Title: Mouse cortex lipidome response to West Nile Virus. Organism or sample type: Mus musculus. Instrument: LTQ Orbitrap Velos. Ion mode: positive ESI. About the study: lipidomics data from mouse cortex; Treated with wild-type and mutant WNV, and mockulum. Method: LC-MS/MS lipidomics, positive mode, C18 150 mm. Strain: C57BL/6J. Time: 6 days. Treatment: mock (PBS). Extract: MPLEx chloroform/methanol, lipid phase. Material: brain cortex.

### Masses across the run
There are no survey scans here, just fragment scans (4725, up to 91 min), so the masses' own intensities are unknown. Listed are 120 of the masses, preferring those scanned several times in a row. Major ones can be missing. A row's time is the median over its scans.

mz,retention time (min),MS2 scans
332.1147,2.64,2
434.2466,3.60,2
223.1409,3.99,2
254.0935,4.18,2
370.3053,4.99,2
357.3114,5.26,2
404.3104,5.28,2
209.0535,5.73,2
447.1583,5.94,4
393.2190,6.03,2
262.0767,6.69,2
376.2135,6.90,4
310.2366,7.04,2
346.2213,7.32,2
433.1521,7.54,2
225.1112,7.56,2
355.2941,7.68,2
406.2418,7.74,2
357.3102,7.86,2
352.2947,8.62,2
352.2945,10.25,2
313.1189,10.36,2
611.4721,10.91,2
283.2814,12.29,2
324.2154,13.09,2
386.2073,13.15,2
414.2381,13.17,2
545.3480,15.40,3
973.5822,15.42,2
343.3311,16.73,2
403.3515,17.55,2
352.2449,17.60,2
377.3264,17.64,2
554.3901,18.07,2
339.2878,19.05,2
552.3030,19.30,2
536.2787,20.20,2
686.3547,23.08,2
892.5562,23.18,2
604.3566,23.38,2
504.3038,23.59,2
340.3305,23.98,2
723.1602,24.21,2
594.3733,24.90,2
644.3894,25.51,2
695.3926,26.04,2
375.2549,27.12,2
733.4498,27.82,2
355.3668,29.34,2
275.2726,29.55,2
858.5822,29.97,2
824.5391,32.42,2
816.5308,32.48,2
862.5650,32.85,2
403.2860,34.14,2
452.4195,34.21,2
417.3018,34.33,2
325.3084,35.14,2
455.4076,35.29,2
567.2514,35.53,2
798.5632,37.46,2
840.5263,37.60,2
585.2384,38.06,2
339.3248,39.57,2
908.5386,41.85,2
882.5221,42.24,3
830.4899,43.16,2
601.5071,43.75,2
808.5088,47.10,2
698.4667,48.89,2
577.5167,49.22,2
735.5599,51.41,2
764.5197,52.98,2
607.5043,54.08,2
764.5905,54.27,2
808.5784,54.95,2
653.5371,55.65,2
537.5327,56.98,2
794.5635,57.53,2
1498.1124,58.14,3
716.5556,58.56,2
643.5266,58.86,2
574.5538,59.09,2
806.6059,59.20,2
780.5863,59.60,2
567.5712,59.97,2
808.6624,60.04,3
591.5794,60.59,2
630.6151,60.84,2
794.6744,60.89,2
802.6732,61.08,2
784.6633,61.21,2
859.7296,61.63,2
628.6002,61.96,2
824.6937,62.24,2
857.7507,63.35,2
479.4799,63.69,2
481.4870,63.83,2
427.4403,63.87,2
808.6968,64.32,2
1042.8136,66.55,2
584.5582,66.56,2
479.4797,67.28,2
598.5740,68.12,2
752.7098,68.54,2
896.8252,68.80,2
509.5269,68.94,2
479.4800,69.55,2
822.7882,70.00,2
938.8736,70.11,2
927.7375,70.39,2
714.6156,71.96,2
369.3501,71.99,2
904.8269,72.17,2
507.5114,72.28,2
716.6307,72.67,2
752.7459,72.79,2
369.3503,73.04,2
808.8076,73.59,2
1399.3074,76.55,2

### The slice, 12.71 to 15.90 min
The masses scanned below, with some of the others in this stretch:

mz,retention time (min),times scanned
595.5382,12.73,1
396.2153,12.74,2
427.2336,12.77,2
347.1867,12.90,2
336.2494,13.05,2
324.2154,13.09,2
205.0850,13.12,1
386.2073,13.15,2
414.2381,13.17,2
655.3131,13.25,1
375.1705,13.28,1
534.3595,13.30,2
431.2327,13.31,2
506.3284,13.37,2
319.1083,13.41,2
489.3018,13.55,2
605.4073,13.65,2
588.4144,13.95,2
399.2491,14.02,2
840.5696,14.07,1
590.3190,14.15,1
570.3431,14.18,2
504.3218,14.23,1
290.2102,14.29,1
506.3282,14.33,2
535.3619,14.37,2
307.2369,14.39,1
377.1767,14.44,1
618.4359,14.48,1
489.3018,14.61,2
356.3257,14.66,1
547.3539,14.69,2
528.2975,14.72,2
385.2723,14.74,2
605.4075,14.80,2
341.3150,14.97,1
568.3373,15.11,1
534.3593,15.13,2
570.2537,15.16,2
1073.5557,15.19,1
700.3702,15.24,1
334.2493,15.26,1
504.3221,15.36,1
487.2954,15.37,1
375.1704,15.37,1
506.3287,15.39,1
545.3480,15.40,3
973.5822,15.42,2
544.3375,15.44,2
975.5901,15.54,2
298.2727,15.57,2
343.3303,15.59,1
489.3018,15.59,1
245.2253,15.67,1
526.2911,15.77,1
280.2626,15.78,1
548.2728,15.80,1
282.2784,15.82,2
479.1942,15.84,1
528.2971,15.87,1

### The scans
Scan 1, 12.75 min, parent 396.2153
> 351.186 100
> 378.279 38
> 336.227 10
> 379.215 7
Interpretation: Best ion formula, uncertain: C24H30NO4+.

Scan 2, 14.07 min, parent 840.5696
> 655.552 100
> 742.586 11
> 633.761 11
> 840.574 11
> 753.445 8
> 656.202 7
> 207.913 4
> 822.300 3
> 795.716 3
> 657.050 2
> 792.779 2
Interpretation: Tentatively the lipid PS 38:1 (C44H84NO10P, [M+Na]+).

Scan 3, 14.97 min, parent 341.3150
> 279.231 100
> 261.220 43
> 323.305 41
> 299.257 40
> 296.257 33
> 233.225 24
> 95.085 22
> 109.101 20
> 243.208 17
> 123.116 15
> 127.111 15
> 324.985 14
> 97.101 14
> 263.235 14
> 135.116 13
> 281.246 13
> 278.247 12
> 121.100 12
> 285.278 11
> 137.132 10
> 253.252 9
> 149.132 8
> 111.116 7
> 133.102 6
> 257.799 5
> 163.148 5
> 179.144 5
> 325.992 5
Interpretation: Best ion formula, uncertain: C20H41N2O2+. A better scan would help confirm this.
Peaks:
  95.085: C7H11+
  97.101: C7H13+
  109.101: C8H13+
  111.116: C8H15+
  121.100: C9H13+
  123.116: C9H15+
  127.111: C8H15O+
  133.102: C10H13+
  135.116: C10H15+
  137.132: C10H17+
  149.132: C11H17+
  163.148: C12H19+
  233.225: C17H29+
  253.252: C17H33O+ (C3H8N2O lost)
  278.247: C18H32NO+
  281.246: C18H33O2+ (C2H8N2 lost)
  285.278: C18H37O2+ (C2H4N2 lost)
  296.257: C18H34NO2+ (C2H7N lost)
  323.305: C20H39N2O+ (H2O lost)

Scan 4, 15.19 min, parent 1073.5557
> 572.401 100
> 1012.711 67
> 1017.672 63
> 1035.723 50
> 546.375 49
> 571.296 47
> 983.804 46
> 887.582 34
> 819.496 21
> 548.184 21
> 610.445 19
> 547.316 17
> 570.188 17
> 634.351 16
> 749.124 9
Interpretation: Best ion formula, uncertain: C54H88N2NaO14P2+. Another ion of the same compound would help confirm this. Some main peaks are unassigned, so the spectrum may be mixed.

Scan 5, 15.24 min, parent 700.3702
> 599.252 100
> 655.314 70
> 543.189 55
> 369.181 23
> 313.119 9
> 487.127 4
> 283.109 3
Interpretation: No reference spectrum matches. Formula candidates: C42H49F3N3O3+ 0.84. Top candidate: [M+H]+ of C42H48F3N3O3. Assuming C42H49F3N3O3+: peaks explained: 655.314 C40H42F3N2O3+, 599.252 C36H34F3N2O3+, 543.189 C32H26F3N2O3+, 369.181 C24H24F3+, 313.119 C20H16F3+. Losses from the precursor: C2H7N to 655.314.

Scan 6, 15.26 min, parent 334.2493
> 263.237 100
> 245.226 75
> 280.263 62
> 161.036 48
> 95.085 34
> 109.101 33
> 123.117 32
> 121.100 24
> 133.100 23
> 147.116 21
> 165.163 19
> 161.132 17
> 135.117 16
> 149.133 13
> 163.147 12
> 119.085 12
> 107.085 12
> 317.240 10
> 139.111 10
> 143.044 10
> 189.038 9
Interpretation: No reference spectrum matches. Formula: undetermined. Low-mass fragments fit 165.163 C12H21+, 163.147 C12H19+, 161.132 C12H17+, 149.133 C11H17+, 147.116 C11H15+, 135.117 C10H15+, 123.117 C9H15+, 121.100 C9H13+, 119.085 C9H11+, 109.101 C8H13+, 107.085 C8H11+, 95.085 C7H11+.

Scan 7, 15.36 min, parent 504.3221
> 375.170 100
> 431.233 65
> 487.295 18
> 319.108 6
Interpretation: Best ion formula, uncertain: C29H47NO4P+.
Peaks:
  319.108: C17H20O4P+
  375.170: C21H28O4P+
  431.233: C25H36O4P+ (C4H11N lost)
  487.295: C29H44O4P+ (NH3 lost)
Candidates for C29H43O4P [M+NH4]+, with the chance of each:
  CC(C)(C)c1cc2c(c(C(C)(C)C)c1)OP(=O)(O)Oc1c(cc(C(C)(C)C)cc1C(C)(C)C)C2 0.47
  something else 0.53

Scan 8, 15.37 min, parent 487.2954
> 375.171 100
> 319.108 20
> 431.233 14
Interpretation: [M+H]+ of C29H43O4P; best candidate, uncertain: CC(C)(C)c1cc2c(c(C(C)(C)C)c1)OP(=O)(O)Oc1c(cc(C(C)(C)C)cc1C(C)(C)C)C2. Likely class: Organic phosphoric acids and derivatives.
Peaks:
  319.108: C17H20O4P+
  375.171: C21H28O4P+
  431.233: C25H36O4P+ (C4H8 lost)
Candidates for C29H43O4P [M+H]+, with the chance of each:
  CC(C)(C)c1cc2c(c(C(C)(C)C)c1)OP(=O)(O)Oc1c(cc(C(C)(C)C)cc1C(C)(C)C)C2 0.54
  CC(C)(C)c1ccc2c(C(C)(C)C)c1Cc1c(C(C)(C)C)ccc(c1C(C)(C)C)OP(=O)(O)O2 0.04
  COP1(=O)Oc2c(cc(C(C)(C)C)cc2C(C)(C)C)-c2cc(C(C)(C)C)cc(C(C)(C)C)c2O1 0.04
  CC(C)(C)c1cc2c(c(C(C)(C)C)c1)Cc1c(cc(C(C)(C)C)cc1C(C)(C)C)OP(=O)(O)O2 0.04
  something else 0.34

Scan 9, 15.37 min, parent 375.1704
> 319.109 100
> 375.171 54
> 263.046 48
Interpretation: Best ion formula, uncertain: C21H28O4P+. Possibly formed in the source.
Peaks:
  263.046: C13H12O4P+
  319.109: C17H20O4P+ (C4H8 lost)
  375.171: C21H28O4P+ (precursor)

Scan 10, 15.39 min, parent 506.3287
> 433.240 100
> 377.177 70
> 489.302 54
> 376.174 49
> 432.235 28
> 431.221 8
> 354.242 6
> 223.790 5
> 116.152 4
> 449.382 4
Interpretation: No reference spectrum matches. Formula: undetermined. Losses from the precursor: NH3 to 489.302.

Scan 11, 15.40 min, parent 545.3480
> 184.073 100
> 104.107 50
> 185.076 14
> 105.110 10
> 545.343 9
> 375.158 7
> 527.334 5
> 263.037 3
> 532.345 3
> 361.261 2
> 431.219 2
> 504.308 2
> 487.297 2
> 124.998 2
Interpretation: Best ion formula, uncertain: C31H50N2O4P+. Another ion of the same compound would help confirm this.
Peaks:
  104.107: C5H14NO+
  184.073: C5H15NO4P+

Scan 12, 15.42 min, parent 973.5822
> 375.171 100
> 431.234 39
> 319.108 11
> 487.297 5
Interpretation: Comes out with scan 8, and together they fit one molecule, C29H43O4P, as [M+H]+ there and [2M+H]+ here. That would make the ion C58H87O8P2+.
Peaks:
  319.108: C17H20O4P+
  375.171: C21H28O4P+
  431.234: C25H36O4P+

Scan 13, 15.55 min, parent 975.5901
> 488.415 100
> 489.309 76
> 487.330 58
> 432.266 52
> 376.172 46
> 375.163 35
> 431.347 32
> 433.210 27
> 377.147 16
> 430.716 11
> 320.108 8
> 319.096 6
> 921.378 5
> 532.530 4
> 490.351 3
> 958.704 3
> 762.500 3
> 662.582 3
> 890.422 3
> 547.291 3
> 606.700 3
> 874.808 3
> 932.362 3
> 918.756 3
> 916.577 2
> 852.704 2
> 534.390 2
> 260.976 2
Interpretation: Best ion formula, uncertain: C58H87O8P2+. The selected precursor is its M+2 isotope peak.

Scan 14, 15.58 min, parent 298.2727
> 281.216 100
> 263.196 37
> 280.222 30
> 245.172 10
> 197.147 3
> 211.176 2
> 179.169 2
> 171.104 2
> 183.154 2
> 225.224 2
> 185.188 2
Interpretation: The ion is C18H36NO2+. A better scan would help confirm this. Some main peaks are unassigned, so the spectrum may be mixed.

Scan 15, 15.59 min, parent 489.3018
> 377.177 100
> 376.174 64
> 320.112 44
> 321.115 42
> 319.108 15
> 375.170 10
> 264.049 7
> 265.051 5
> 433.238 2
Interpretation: Best ion formula, uncertain: C29H44O4P+. The selected precursor is its M+2 isotope peak.

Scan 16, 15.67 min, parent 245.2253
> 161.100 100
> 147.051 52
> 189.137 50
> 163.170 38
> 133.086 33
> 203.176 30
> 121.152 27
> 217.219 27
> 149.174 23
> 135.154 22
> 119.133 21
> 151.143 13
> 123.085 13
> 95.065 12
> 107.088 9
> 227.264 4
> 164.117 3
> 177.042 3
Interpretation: The ion is C18H29+. A better scan would help confirm this. Some main peaks are unassigned, so the spectrum may be mixed.

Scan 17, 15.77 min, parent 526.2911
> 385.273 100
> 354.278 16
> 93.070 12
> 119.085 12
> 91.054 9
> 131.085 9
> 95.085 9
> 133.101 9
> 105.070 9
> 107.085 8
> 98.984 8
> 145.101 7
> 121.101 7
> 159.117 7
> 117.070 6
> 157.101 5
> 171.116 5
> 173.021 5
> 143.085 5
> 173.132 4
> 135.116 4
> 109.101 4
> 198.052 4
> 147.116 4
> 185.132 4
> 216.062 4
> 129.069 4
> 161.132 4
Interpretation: Fragments are those of a lysophosphatidylethanolamine. Mass fits LPE 22:6, C27H44NO7P, as [M+H]+.
Peaks:
  91.054: C7H7+
  93.070: C7H9+
  95.085: C7H11+
  98.984: H4O4P+
  105.070: C8H9+
  107.085: C8H11+
  109.101: C8H13+
  117.070: C9H9+
  119.085: C9H11+
  121.101: C9H13+
  129.069: C10H9+
  131.085: C10H11+
  133.101: C10H13+
  135.116: C10H15+
  143.085: C11H11+
  145.101: C11H13+
  147.116: C11H15+
  157.101: C12H13+
  159.117: C12H15+
  171.116: C13H15+
  173.021: C3H10O6P+
  173.132: C13H17+
  185.132: C14H17+
  198.052: C5H13NO5P+
  216.062: C5H15NO6P+
  354.278: C24H36NO+
  385.273: C25H37O3+

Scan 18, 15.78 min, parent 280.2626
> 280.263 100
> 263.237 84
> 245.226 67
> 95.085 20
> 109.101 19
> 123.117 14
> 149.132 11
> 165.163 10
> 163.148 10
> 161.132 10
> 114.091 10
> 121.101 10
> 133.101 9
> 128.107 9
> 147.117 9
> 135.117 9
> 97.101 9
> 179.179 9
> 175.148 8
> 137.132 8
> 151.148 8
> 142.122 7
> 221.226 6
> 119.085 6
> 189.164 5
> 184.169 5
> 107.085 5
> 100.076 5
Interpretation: Tentatively the lipid FA 18:2 amide (C18H33NO, [M+H]+).
Peaks:
  95.085: C7H11+
  97.101: C7H13+
  100.076: C5H10NO+
  107.085: C8H11+
  109.101: C8H13+
  114.091: C6H12NO+
  119.085: C9H11+
  121.101: C9H13+
  123.117: C9H15+
  128.107: C7H14NO+
  133.101: C10H13+
  135.117: C10H15+
  137.132: C10H17+
  142.122: C8H16NO+
  147.117: C11H15+
  149.132: C11H17+
  151.148: C11H19+
  163.148: C12H19+
  165.163: C12H21+
  179.179: C13H23+
  184.169: C11H22NO+ (C7H12 lost)
  221.226: C16H29+ (C2H5NO lost)
  245.226: C18H29+ (H2O + NH3 lost)
  263.237: C18H31O+ (NH3 lost)
  280.263: C18H34NO+ (precursor)

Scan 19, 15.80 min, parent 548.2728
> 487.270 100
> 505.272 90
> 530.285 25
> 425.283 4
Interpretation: Comes out with scan 17, and together they fit one molecule, C27H44NO7P, as [M+H]+ there and [M+Na]+ here. So this ion is probably C27H44NNaO7P+.

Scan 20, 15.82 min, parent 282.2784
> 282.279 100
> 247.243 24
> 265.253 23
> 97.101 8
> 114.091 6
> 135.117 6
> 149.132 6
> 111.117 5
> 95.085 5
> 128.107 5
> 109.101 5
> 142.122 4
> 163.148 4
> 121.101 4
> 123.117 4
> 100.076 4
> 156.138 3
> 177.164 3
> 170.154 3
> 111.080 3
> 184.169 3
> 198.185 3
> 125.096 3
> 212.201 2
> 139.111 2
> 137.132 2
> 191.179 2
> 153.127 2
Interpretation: Tentatively the lipid FA 18:1 amide (C18H35NO, [M+H]+).
Peaks:
  95.085: C7H11+
  97.101: C7H13+
  100.076: C5H10NO+
  109.101: C8H13+
  111.080: C7H11O+
  111.117: C8H15+
  114.091: C6H12NO+
  121.101: C9H13+
  123.117: C9H15+
  125.096: C8H13O+
  128.107: C7H14NO+
  135.117: C10H15+
  137.132: C10H17+
  139.111: C9H15O+
  142.122: C8H16NO+
  149.132: C11H17+
  153.127: C10H17O+
  156.138: C9H18NO+
  170.154: C10H20NO+
  184.169: C11H22NO+ (C7H14 lost)
  198.185: C12H24NO+ (C6H12 lost)
  212.201: C13H26NO+ (C5H10 lost)
  247.243: C18H31+ (H2O + NH3 lost)
  265.253: C18H33O+ (NH3 lost)
  282.279: C18H36NO+ (precursor)

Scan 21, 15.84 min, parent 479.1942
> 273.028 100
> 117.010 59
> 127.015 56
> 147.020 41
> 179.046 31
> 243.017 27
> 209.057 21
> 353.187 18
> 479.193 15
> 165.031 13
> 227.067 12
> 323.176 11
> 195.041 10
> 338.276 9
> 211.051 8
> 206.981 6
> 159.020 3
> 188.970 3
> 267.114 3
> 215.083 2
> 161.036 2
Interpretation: Ion C21H37O8P2+, likely [M+H]+ of C21H36O8P2; structure open.
Peaks:
  127.015: C2H8O4P+
  147.020: C5H8O3P+
  165.031: C5H10O4P+
  179.046: C6H12O4P+
  195.041: C6H12O5P+
  206.981: C2H9O7P2+
  209.057: C7H14O5P+
  211.051: C10H12O3P+
  243.017: C6H13O6P2+
  273.028: C7H15O7P2+
  323.176: C18H28O3P+
  353.187: C19H30O4P+
  479.193: C21H37O8P2+ (precursor)
Candidates for C21H36O8P2 [M+H]+, with the chance of each:
  COP(=O)(OC)OCC1(CO)COP(Oc2ccc(C(C)(C)C)cc2C(C)(C)C)OC1 (in silico) 0.13
  something else 0.87

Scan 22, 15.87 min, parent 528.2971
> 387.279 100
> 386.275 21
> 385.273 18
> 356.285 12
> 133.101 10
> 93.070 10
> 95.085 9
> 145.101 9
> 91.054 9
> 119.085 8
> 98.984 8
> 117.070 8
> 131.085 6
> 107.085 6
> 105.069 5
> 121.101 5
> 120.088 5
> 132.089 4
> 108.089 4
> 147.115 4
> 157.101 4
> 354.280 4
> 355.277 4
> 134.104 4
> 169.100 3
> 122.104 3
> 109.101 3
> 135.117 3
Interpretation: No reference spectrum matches. Formula: undetermined. Losses from the precursor: C2H8NO4P to 387.279. Low-mass fragments fit 145.101 C11H13+, 133.101 C10H13+, 131.085 C10H11+, 119.085 C9H11+, 117.070 C9H9+, 107.085 C8H11+, 95.085 C7H11+, 93.070 C7H9+, 91.054 C7H7+.

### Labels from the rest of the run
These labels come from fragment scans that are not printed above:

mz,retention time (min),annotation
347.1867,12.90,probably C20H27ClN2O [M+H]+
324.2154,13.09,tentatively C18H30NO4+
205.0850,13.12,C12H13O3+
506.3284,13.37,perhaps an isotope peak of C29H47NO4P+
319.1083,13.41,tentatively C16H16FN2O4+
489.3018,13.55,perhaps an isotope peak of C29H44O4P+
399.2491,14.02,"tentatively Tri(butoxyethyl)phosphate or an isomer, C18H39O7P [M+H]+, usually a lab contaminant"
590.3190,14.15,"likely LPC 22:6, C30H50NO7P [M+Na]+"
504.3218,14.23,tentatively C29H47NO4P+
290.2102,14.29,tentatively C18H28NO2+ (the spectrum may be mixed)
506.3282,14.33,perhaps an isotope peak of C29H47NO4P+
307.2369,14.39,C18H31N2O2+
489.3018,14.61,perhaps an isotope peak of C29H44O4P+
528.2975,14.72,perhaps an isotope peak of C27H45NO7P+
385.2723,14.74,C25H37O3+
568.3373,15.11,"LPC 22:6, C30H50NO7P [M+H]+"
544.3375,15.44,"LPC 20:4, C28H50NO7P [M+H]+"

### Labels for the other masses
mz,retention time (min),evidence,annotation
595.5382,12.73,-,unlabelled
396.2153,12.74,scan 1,tentatively C24H30NO4+
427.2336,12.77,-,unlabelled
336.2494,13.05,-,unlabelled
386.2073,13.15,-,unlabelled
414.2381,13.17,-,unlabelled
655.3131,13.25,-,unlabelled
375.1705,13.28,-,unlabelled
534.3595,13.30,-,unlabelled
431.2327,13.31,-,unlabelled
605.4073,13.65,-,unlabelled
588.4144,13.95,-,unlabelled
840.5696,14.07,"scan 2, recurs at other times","tentatively PS 38:1, C44H84NO10P [M+Na]+ (perhaps background, or a peak's tail)"
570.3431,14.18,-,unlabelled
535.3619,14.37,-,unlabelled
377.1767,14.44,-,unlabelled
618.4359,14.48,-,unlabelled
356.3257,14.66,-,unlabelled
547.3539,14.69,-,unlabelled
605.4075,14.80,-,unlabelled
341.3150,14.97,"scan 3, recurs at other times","tentatively C20H41N2O2+ (perhaps background, or a peak's tail)"
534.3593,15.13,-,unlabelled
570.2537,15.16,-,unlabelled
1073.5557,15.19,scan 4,tentatively C54H88N2NaO14P2+ (the spectrum may be mixed)
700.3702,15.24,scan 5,unlabelled
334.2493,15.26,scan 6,unlabelled
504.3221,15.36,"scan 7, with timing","probably [M+NH4]+ of the molecule that gives 487.2954 (C29H43O4P), usually a lab contaminant"
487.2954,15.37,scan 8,"tentatively CC(C)(C)c1cc2c(c(C(C)(C)C)c1)OP(=O)(O)Oc1c(cc(C(C)(C)C)cc1C(C)(C)C)C2, C29H43O4P [M+H]+, usually a lab contaminant"
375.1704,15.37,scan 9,tentatively C21H28O4P+
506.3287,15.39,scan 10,unlabelled
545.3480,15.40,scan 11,tentatively C31H50N2O4P+
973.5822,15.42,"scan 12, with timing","probably [2M+H]+ of the molecule that gives 487.2954 (C29H43O4P), usually a lab contaminant"
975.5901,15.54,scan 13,perhaps an isotope peak of C58H87O8P2+
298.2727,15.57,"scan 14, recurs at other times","probably C18H36NO2+ (the spectrum may be mixed) (perhaps background, or a peak's tail)"
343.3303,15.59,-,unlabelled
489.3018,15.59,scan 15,perhaps an isotope peak of C29H44O4P+
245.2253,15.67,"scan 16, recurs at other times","probably C18H29+ (the spectrum may be mixed) (perhaps background, or a peak's tail)"
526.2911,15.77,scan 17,"LPE 22:6, C27H44NO7P [M+H]+"
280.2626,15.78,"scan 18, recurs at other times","tentatively FA 18:2 amide, C18H33NO [M+H]+ (perhaps background, or a peak's tail)"
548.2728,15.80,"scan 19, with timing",probably [M+Na]+ of the molecule that gives 526.2911 (LPE 22:6)
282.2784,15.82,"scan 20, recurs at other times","tentatively FA 18:1 amide, C18H35NO [M+H]+, usually a lab contaminant (perhaps background, or a peak's tail)"
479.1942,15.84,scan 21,probably C21H36O8P2 [M+H]+
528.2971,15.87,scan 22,unlabelled

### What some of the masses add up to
- At 15.37 min, 3 masses probably come from one molecule, tentatively CC(C)(C)c1cc2c(c(C(C)(C)C)c1)OP(=O)(O)Oc1c(cc(C(C)(C)C)cc1C(C)(C)C)C2 (C29H43O4P), usually a lab contaminant: 487.2954 [M+H]+, 504.3221 [M+NH4]+ and 973.5822 [2M+H]+.
- At 15.77 min, 2 masses probably come from one molecule, LPE 22:6 (C27H44NO7P): 526.2911 [M+H]+ and 548.2728 [M+Na]+.